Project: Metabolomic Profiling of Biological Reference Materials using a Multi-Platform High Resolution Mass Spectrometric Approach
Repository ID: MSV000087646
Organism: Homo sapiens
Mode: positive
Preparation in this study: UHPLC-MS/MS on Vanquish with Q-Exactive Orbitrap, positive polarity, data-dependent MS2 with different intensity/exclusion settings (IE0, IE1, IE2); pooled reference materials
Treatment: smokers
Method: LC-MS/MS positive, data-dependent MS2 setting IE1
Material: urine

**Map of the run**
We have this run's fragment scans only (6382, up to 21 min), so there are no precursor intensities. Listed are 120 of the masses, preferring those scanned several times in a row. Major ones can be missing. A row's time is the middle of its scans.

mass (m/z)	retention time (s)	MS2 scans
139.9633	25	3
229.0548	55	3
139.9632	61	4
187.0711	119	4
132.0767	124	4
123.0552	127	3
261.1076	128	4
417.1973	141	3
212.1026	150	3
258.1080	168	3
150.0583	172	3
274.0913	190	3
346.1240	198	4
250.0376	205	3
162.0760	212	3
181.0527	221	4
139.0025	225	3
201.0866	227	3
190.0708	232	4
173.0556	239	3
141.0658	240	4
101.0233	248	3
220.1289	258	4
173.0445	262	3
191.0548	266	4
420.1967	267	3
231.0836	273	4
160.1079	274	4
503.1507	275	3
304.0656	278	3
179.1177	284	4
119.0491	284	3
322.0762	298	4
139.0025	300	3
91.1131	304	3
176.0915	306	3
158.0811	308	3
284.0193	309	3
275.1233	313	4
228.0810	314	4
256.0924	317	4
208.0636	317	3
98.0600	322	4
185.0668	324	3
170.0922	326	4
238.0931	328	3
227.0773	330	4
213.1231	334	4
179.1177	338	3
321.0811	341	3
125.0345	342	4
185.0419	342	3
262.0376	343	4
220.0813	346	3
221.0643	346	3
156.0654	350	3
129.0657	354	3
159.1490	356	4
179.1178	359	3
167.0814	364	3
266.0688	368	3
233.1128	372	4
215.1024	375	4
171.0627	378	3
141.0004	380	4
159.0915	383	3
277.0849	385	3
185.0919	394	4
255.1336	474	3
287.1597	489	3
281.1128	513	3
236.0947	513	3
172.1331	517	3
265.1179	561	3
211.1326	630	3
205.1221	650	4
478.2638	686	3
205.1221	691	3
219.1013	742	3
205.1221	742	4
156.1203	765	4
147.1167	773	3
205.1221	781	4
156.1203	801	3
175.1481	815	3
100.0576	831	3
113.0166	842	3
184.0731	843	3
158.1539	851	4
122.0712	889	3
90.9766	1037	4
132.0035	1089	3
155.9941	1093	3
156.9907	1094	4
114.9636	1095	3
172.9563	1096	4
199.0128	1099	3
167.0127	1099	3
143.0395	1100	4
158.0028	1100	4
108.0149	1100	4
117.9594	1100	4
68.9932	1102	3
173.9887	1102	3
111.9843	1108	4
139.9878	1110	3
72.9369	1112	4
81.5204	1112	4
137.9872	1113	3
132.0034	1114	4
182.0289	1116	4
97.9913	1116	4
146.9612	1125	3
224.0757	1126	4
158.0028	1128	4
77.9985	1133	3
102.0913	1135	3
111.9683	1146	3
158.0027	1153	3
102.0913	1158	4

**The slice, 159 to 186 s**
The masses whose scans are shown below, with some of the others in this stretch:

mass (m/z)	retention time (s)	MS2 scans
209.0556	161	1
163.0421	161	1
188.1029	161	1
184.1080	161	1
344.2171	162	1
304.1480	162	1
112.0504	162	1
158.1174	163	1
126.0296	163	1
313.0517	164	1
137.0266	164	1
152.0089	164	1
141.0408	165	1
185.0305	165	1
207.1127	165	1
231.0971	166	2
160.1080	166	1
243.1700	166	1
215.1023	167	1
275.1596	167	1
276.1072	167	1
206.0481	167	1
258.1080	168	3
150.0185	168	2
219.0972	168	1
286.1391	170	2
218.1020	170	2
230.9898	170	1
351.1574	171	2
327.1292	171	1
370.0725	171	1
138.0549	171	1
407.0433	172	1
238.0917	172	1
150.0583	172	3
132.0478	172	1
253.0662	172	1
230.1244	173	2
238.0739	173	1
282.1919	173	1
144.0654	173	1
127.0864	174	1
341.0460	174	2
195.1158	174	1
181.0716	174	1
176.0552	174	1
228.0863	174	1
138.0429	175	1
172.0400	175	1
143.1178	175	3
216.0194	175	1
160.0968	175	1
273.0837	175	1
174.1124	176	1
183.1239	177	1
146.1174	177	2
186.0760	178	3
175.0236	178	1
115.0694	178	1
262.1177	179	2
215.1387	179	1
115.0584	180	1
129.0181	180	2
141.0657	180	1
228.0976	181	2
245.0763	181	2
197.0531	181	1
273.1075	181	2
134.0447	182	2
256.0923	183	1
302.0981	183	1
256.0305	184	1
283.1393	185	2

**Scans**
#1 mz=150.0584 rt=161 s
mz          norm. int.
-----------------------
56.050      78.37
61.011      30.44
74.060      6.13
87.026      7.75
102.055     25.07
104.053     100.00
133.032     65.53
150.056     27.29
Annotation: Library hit: Methionine; C5H11NO2S; [M+H]+; CSCCC(N)C(=O)O. Class: Carboxylic acids and derivatives.
Peak formulas, by exact mass:
  56.050: C3H6N+ loss of C2H6O2S
  61.011: C2H5S+ loss of C3H7NO2
  74.060: C3H8NO+ loss of C2H4OS
  87.026: C4H7S+ loss of CH5NO2
  102.055: C4H8NO2+ loss of CH4S
  104.053: C4H10NS+ loss of CH2O2
  133.032: C5H9O2S+ loss of NH3

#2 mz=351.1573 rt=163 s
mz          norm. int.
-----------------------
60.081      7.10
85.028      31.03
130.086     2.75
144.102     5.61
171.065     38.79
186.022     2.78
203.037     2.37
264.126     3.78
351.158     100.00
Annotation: Tentative composition C14H27N2O6S+. Confidence 0.63.
Peak formulas, by exact mass:
  60.081: C3H10N+
  85.028: C4H5O2+
  130.086: C6H12NO2+
  144.102: C7H14NO2+
  171.065: C8H11O4+
  186.022: C7H8NO3S+
  203.037: C8H11O4S+
  264.126: C11H22NO4S+ loss of C3H5NO2
  351.158: precursor
Ranked candidates for C14H26N2O6S [M+H]+:
  CC(CC(=O)OC(CC(=O)[O-])C[N+](C)(C)C)SCC(N)C(=O)O (in silico): 12%
  other: 88%

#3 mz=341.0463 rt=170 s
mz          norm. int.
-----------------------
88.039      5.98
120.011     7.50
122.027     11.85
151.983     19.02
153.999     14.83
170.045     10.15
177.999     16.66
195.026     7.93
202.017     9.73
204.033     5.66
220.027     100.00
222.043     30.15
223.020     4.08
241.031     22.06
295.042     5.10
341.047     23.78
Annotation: C10H17N2O7S2+; most likely C10H16N2O7S2 as [M+H]+. No structure assigned. Confidence 1.00. Likely class: Carboxylic acids and derivatives.
Peak formulas, by exact mass:
  88.039: C3H6NO2+
  120.011: C3H6NO2S+
  122.027: C3H8NO2S+
  170.045: C7H8NO4+
  202.017: C7H8NO4S+
  204.033: C7H10NO4S+
  220.027: C7H10NO5S+
  222.043: C7H12NO5S+
  223.020: C6H11N2O3S2+
  241.031: C6H13N2O4S2+
  295.042: C9H15N2O5S2+ loss of CH2O2
  341.047: precursor
Ranked candidates for C10H16N2O7S2 [M+H]+:
  NC(CSSCC(NC(=O)CCC(=O)O)C(=O)O)C(=O)O (in silico): 20%
  other: 80%

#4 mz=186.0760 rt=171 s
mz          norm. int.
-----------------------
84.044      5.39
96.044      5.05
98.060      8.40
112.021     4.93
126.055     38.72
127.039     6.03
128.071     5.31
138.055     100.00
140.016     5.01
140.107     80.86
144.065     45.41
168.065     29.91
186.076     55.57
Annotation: Ion formula C8H12NO4+; adduct and structure open. Confidence 1.00.
Peak formulas, by exact mass:
  84.044: C4H6NO+
  96.044: C5H6NO+ loss of C3H6O3
  98.060: C5H8NO+ loss of C3H4O3
  126.055: C6H8NO2+ loss of C2H4O2
  127.039: C6H7O3+ loss of C2H5NO
  128.071: C6H10NO2+ loss of C2H2O2
  138.055: C7H8NO2+ loss of CH4O2
  144.065: C6H10NO3+ loss of C2H2O
  168.065: C8H10NO3+ loss of H2O
  186.076: precursor

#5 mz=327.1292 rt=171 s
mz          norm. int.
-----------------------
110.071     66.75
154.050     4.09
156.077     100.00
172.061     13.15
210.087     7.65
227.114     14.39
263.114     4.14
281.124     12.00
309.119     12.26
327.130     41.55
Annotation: Level 3: related to the [M+H]+ ion of N-Acetylhistidine, CC(=O)NC(Cc1cnc[nH]1)C(=O)O, with +C5H7NO3 (+129.0426 Da). Ion C13H19N4O6+, neutral C13H18N4O6. Treat the relationship as a lead only.
Peak formulas, by exact mass:
  110.071: C5H8N3+
  156.077: C6H10N3O2+
  172.061: C7H10NO4+
  210.087: C9H12N3O3+
  263.114: C12H15N4O3+ loss of CH2O2 + H2O
  281.124: C12H17N4O4+ loss of CH2O2
  309.119: C13H17N4O5+ loss of H2O
  327.130: precursor

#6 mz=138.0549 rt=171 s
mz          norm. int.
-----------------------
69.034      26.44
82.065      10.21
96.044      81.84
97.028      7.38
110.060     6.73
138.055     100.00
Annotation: Ion formula C7H8NO2+; adduct and structure open. Confidence 1.00.
Peak formulas, by exact mass:
  69.034: C4H5O+ loss of C3H3NO
  82.065: C5H8N+ loss of C2O2
  96.044: C5H6NO+ loss of C2H2O
  97.028: C5H5O2+ loss of C2H3N
  110.060: C6H8NO+ loss of CO
  138.055: precursor

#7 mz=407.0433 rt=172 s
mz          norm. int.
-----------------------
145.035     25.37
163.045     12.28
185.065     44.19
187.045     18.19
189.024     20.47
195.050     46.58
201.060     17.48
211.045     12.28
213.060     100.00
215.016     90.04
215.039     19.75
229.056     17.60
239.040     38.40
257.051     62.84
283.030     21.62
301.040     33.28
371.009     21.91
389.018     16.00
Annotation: Candidate ion formulas, none certain: C12H16NaO14+ 0.30.

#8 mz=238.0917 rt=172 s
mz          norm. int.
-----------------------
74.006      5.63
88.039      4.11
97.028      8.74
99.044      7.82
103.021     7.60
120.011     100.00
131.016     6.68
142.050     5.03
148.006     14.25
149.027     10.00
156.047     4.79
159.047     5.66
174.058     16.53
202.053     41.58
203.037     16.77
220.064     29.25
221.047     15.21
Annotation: Small ions: 99.044 C5H7O2+.

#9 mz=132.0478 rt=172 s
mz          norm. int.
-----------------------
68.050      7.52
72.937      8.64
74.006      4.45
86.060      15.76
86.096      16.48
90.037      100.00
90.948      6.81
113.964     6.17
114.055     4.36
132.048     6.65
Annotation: Ion formula C5H10NOS+; adduct and structure open. Confidence 1.00.
Peak formulas, by exact mass:
  68.050: C4H6N+ loss of CH4OS
  74.006: C2H4NS+ loss of C3H6O
  86.060: C4H8NO+ loss of CH2S
  90.037: C3H8NS+ loss of C2H2O
  132.048: precursor
Ranked candidates for C5H9NOS [M+H]+:
  N-(2-methylsulfanylethenyl)acetamide, CSC=CNC(C)=O: 35%
  other: 65%

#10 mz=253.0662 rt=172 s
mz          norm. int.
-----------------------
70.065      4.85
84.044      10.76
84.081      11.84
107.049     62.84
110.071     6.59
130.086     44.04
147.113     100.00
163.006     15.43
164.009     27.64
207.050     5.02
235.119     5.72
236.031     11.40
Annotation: Unassigned.

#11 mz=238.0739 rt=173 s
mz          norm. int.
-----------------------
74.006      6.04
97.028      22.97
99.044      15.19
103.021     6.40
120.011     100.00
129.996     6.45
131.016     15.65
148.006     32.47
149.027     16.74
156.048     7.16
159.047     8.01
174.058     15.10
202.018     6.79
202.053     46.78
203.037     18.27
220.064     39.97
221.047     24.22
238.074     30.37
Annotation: C8H16NO5S+; most likely C8H15NO5S as [M+H]+. No structure assigned. Confidence 0.88. Likely class: Carboxylic acids and derivatives.
Peak formulas, by exact mass:
  74.006: C2H4NS+
  97.028: C5H5O2+
  99.044: C5H7O2+
  103.021: C4H7OS+
  120.011: C3H6NO2S+
  129.996: C4H4NO2S+
  131.016: C5H7O2S+
  148.006: C4H6NO3S+ loss of C4H10O2
  149.027: C5H9O3S+ loss of C3H7NO2
  156.048: C7H10NOS+
  159.047: C7H11O2S+ loss of CH5NO3
  174.058: C7H12NO2S+ loss of CH2O2 + H2O
  202.053: C8H12NO3S+ loss of 2 H2O
  203.037: C8H11O4S+ loss of H2O + NH3
  220.064: C8H14NO4S+ loss of H2O
  221.047: C8H13O5S+ loss of NH3
  238.074: precursor

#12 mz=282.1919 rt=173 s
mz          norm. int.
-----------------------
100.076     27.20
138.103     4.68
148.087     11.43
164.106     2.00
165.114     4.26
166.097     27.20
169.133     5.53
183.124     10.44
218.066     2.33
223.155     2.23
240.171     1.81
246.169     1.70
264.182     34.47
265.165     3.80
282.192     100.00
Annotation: Ion formula C13H24N5O2+; adduct and structure open. Confidence 0.95.
Peak formulas, by exact mass:
  100.076: C5H10NO+
  138.103: C7H12N3+
  148.087: C8H10N3+
  164.106: C10H14NO+
  165.114: C8H13N4+
  166.097: C8H12N3O+
  169.133: C9H17N2O+
  183.124: C8H15N4O+ loss of C5H9NO
  223.155: C11H19N4O+ loss of C2H5NO
  240.171: C12H22N3O2+ loss of CH2N2
  264.182: C13H22N5O+ loss of H2O
  265.165: C13H21N4O2+ loss of NH3
  282.192: precursor

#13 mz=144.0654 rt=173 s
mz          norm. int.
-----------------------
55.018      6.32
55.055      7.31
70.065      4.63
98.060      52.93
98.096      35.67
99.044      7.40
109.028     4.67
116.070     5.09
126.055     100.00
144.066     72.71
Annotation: Ion formula C6H10NO3+; adduct and structure open. Confidence 1.00.
Peak formulas, by exact mass:
  55.018: C3H3O+ loss of C3H7NO2
  55.055: C4H7+ loss of C2H3NO3
  70.065: C4H8N+ loss of C2H2O3
  98.060: C5H8NO+ loss of CH2O2
  99.044: C5H7O2+ loss of CH3NO
  109.028: C6H5O2+ loss of H2O + NH3
  116.070: C5H10NO2+ loss of CO
  126.055: C6H8NO2+ loss of H2O
  144.066: precursor

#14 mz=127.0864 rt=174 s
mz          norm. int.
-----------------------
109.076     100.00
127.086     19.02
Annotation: Ion formula C6H11N2O+; adduct and structure open. Possibly formed in the source. Confidence 1.00.
Peak formulas, by exact mass:
  109.076: C6H9N2+ loss of H2O
  127.086: precursor

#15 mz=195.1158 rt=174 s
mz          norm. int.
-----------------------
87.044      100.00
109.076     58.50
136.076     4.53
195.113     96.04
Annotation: Candidate ion formulas, none certain: C7H19N2O2S+ 0.78. If right, neutral C7H18N2O2S, [M+H]+. If C7H19N2O2S+: fragment formulas: 109.076 C6H9N2+, 87.044 C4H7O2+.

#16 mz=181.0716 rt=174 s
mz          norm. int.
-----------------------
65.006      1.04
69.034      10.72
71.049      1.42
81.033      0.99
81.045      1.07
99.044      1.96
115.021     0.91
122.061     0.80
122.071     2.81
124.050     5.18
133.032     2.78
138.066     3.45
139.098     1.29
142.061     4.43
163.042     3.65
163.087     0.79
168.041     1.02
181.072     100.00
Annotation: C7H9N4O2+; most likely C7H8N4O2 as [M+H]+. No structure assigned. Confidence 0.93.
Peak formulas, by exact mass:
  69.034: C4H5O+
  71.049: C4H7O+
  81.033: C5H5O+
  81.045: C4H5N2+
  99.044: C5H7O2+ loss of C2H2N4
  122.071: C6H8N3+ loss of CHNO2
  124.050: C5H6N3O+ loss of C2H3NO
  138.066: C6H8N3O+ loss of HNCO
  142.061: C5H8N3O2+ loss of C2HN
  181.072: precursor
Ranked candidates for C7H8N4O2 [M+H]+:
  Theophylline, Cn1c(=O)c2[nH]cnc2n(C)c1=O: 11%
  1-methyl-8-methylidene-7,9-dihydro-3H-purine-2,6-dione, C=C1Nc2[nH]c(=O)n(C)c(=O)c2N1: 7%
  1,9-dimethyl-3H-purine-2,6-dione, Cn1c(=O)[nH]c2c(ncn2C)c1=O: 5%
  Paraxanthine, Cn1c(O)nc2ncn(C)c2c1=O: 4%
  other: 73%

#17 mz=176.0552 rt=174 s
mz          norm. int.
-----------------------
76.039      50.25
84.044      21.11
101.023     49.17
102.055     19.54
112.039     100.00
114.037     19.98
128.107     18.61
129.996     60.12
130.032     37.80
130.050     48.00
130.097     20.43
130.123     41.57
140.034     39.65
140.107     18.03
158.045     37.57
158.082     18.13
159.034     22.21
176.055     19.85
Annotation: C6H10NO5+; most likely C6H9NO5 as [M+H]+. No structure assigned. Confidence 0.93. Likely class: Carboxylic acids and derivatives.
Peak formulas, by exact mass:
  76.039: C2H6NO2+
  84.044: C4H6NO+ loss of C2H4O4
  101.023: C4H5O3+ loss of C2H5NO2
  102.055: C4H8NO2+ loss of C2H2O3
  112.039: C5H6NO2+ loss of CH2O2 + H2O
  130.050: C5H8NO3+ loss of CH2O2
  140.034: C6H6NO3+ loss of 2 H2O
  158.045: C6H8NO4+ loss of H2O
  176.055: precursor
Ranked candidates for C6H9NO5 [M+H]+:
  succinylglycine, O=C(O)CCC(=O)NCC(=O)O: 13%
  other: 87%

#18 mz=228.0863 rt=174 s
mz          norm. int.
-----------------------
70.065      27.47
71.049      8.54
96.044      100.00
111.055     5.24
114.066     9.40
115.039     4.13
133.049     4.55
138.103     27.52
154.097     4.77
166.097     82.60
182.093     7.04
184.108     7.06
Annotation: Ion formula C10H14NO5+; adduct and structure open. This scan alone may not settle the call. Confidence 0.97.
Peak formulas, by exact mass:
  70.065: C4H8N+
  71.049: C4H7O+
  96.044: C5H6NO+
  115.039: C5H7O3+
  133.049: C5H9O4+ loss of C5H5NO

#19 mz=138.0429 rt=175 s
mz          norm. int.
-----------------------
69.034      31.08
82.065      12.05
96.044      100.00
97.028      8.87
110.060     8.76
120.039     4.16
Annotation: Small ions: 97.028 C5H5O2+, 96.044 C5H6NO+, 69.034 C4H5O+.

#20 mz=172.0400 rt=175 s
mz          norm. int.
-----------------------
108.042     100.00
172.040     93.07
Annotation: This mass peaks at the same time as that of scan 1, and the two masses fit one molecule, C5H11NO2S, as [M+H]+ there and [M+Na]+ here. So this ion is probably C5H11NNaO2S+.
Peak formulas, by exact mass:
  108.042: C4H7NNaO+ loss of CH4OS
  172.040: precursor

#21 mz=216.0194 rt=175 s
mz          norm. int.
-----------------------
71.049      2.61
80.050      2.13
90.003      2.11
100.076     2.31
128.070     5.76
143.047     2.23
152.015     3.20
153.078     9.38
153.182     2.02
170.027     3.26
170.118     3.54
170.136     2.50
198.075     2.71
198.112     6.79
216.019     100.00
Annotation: Small ions: 80.050 C5H6N+.

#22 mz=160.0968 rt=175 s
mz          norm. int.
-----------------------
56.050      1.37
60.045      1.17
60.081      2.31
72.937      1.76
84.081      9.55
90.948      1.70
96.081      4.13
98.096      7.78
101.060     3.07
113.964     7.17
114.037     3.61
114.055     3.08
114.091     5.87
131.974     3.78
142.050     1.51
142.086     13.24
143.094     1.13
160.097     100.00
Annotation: C7H14NO3+; most likely C7H13NO3 as [M+H]+. No structure assigned. Confidence 0.85.
Peak formulas, by exact mass:
  56.050: C3H6N+
  60.045: C2H6NO+
  60.081: C3H10N+
  84.081: C5H10N+ loss of C2H4O3
  96.081: C6H10N+ loss of CH2O2 + H2O
  98.096: C6H12N+ loss of CH2O3
  101.060: C5H9O2+ loss of C2H5NO
  114.055: C5H8NO2+ loss of C2H6O
  114.091: C6H12NO+ loss of CH2O2
  142.086: C7H12NO2+ loss of H2O
  160.097: precursor

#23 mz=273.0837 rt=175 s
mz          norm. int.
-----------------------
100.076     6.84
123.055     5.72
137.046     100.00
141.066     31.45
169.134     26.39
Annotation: The ion at 137.046 would be the monomer if this is a proton-bound dimer. Small ions: 141.066 C6H9N2O2+, 137.046 C5H5N4O+, 123.055 C6H7N2O+, 100.076 C5H10NO+.

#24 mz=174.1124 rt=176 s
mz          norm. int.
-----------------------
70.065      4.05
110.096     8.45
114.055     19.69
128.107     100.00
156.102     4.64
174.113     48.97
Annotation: Ion formula C8H16NO3+; adduct and structure open. Confidence 1.00. Likely class: Carboxylic acids and derivatives.
Peak formulas, by exact mass:
  70.065: C4H8N+
  110.096: C7H12N+ loss of CH2O2 + H2O
  114.055: C5H8NO2+ loss of C3H8O
  128.107: C7H14NO+ loss of CH2O2
  156.102: C8H14NO2+ loss of H2O
  174.113: precursor
Ranked candidates for C8H15NO3 [M+H]+:
  CC(C)CC(NCC=O)C(=O)O (in silico): 14%
  other: 86%

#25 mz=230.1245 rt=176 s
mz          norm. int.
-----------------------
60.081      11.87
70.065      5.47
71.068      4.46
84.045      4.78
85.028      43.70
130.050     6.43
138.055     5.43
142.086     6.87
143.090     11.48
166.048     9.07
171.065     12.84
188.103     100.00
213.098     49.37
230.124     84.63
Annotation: Ion formula C8H16N5O3+; adduct and structure open. Confidence 0.95.
Peak formulas, by exact mass:
  60.081: C3H10N+
  70.065: C4H8N+
  84.045: C4H6NO+
  85.028: C4H5O2+
  130.050: C5H8NO3+
  188.103: C7H14N3O3+ loss of CH2N2
  213.098: C8H13N4O3+ loss of NH3
  230.124: precursor

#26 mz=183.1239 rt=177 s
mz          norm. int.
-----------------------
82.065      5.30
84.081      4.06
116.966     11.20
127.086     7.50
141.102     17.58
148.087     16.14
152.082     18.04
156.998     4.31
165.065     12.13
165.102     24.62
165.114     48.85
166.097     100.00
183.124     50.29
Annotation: Ion formula C8H15N4O+; adduct and structure open. Confidence 0.99.
Peak formulas, by exact mass:
  82.065: C5H8N+
  84.081: C5H10N+ loss of C3H5N3O
  127.086: C6H11N2O+ loss of C2H4N2
  141.102: C7H13N2O+ loss of CH2N2
  148.087: C8H10N3+ loss of H2O + NH3
  152.082: C7H10N3O+ loss of CH5N
  165.114: C8H13N4+ loss of H2O
  166.097: C8H12N3O+ loss of NH3
  183.124: precursor

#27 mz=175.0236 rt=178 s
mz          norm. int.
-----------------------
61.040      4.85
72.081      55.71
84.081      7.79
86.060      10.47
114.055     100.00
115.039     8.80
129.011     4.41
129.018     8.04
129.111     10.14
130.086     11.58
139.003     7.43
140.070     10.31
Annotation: Ion formula C6H7O6+; adduct and structure open. Some main peaks are unassigned, so the spectrum may be mixed.

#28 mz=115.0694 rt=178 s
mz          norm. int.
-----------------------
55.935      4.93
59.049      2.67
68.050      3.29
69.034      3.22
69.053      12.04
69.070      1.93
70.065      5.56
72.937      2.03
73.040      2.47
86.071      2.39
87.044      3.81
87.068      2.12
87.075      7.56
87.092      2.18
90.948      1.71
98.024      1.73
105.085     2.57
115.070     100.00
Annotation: Ion formula C4H8N3O+; adduct and structure open. What was isolated is the M+1 isotope of that ion.

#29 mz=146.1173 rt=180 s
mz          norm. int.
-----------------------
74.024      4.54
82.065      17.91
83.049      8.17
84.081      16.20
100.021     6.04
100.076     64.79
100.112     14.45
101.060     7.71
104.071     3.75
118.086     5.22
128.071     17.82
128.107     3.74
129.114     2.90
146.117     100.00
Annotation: Ion formula C7H16NO2+; adduct and structure open. Confidence 1.00. Likely class: Carboxylic acids and derivatives.
Peak formulas, by exact mass:
  74.024: C2H4NO2+ loss of C5H12
  82.065: C5H8N+
  83.049: C5H7O+
  84.081: C5H10N+ loss of C2H6O2
  100.076: C5H10NO+ loss of C2H6O
  100.112: C6H14N+ loss of CH2O2
  101.060: C5H9O2+ loss of C2H7N
  104.071: C4H10NO2+ loss of C3H6
  118.086: C5H12NO2+ loss of C2H4
  128.107: C7H14NO+ loss of H2O
  146.117: precursor

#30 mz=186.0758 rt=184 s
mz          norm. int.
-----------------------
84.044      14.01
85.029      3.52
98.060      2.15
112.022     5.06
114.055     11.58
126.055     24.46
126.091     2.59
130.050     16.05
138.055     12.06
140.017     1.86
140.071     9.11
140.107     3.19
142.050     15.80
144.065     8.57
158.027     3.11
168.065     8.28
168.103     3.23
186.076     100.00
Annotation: Ion formula C8H12NO4+; adduct and structure open. Confidence 1.00. Likely class: Carboxylic acids and derivatives.
Peak formulas, by exact mass:
  84.044: C4H6NO+
  85.029: C4H5O2+
  98.060: C5H8NO+ loss of C3H4O3
  114.055: C5H8NO2+ loss of C3H4O2
  126.055: C6H8NO2+ loss of C2H4O2
  130.050: C5H8NO3+ loss of C3H4O
  138.055: C7H8NO2+ loss of CH4O2
  140.071: C7H10NO2+ loss of CH2O2
  142.050: C6H8NO3+ loss of C2H4O
  144.065: C6H10NO3+ loss of C2H2O
  168.065: C8H10NO3+ loss of H2O
  186.076: precursor

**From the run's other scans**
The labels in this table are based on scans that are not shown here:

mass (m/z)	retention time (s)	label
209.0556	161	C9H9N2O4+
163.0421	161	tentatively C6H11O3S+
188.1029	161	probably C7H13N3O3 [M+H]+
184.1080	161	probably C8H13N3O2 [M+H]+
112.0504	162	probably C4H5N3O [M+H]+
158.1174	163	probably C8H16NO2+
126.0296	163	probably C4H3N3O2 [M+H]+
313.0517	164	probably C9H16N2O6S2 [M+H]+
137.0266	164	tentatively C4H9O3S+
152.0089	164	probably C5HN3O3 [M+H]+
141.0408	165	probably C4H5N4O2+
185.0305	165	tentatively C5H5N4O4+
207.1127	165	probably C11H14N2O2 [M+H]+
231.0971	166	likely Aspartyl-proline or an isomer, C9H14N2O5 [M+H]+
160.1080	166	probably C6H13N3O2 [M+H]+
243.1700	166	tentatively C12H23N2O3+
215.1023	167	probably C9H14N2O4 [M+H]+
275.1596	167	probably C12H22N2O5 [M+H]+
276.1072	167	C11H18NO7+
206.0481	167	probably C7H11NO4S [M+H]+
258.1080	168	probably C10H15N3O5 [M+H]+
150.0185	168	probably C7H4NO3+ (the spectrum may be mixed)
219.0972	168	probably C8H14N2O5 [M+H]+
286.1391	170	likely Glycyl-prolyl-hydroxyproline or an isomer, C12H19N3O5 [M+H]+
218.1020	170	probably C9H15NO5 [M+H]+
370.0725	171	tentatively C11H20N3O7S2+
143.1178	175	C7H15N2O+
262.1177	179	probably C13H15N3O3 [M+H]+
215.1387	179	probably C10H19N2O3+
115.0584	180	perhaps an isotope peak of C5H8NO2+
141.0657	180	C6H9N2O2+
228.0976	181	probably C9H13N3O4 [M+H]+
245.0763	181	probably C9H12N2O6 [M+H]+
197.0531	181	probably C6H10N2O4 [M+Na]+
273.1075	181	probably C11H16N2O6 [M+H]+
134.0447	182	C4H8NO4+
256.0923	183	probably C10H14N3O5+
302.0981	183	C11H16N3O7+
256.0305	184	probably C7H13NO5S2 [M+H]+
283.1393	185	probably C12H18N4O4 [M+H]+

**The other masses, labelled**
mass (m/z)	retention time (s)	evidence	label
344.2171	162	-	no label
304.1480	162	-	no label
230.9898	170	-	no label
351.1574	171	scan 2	tentatively C14H27N2O6S+
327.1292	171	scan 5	probably C13H18N4O6 [M+H]+
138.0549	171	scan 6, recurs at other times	C7H8NO2+ (perhaps background, or a peak's tail)
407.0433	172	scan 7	no label
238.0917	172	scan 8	no label
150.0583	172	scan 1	putatively Methionine, C5H11NO2S [M+H]+
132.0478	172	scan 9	C5H10NOS+
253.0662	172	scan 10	no label
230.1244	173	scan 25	C8H16N5O3+
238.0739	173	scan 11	probably C8H15NO5S [M+H]+
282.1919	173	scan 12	C13H24N5O2+
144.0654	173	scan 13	C6H10NO3+
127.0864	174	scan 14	C6H11N2O+
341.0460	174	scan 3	probably C10H16N2O7S2 [M+H]+
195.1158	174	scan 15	no label
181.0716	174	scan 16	probably C7H8N4O2 [M+H]+
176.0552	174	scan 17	probably C6H9NO5 [M+H]+
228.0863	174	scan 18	probably C10H14NO5+
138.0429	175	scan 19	no label
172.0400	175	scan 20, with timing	probably [M+Na]+ of the molecule that gives 150.0583 (putatively Methionine)
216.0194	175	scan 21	no label
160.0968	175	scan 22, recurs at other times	probably C7H13NO3 [M+H]+ (perhaps background, or a peak's tail)
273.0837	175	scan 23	no label
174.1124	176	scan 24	C8H16NO3+
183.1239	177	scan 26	C8H15N4O+
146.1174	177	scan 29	C7H16NO2+
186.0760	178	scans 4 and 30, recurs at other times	C8H12NO4+ (perhaps background, or a peak's tail)
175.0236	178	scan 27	probably C6H7O6+ (the spectrum may be mixed)
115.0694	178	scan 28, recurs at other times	perhaps an isotope peak of C4H8N3O+ (perhaps background, or a peak's tail)
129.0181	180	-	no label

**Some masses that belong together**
- At 172 s, 2 masses probably come from one molecule, putatively Methionine (C5H11NO2S): 150.0583 [M+H]+ and 172.0400 [M+Na]+.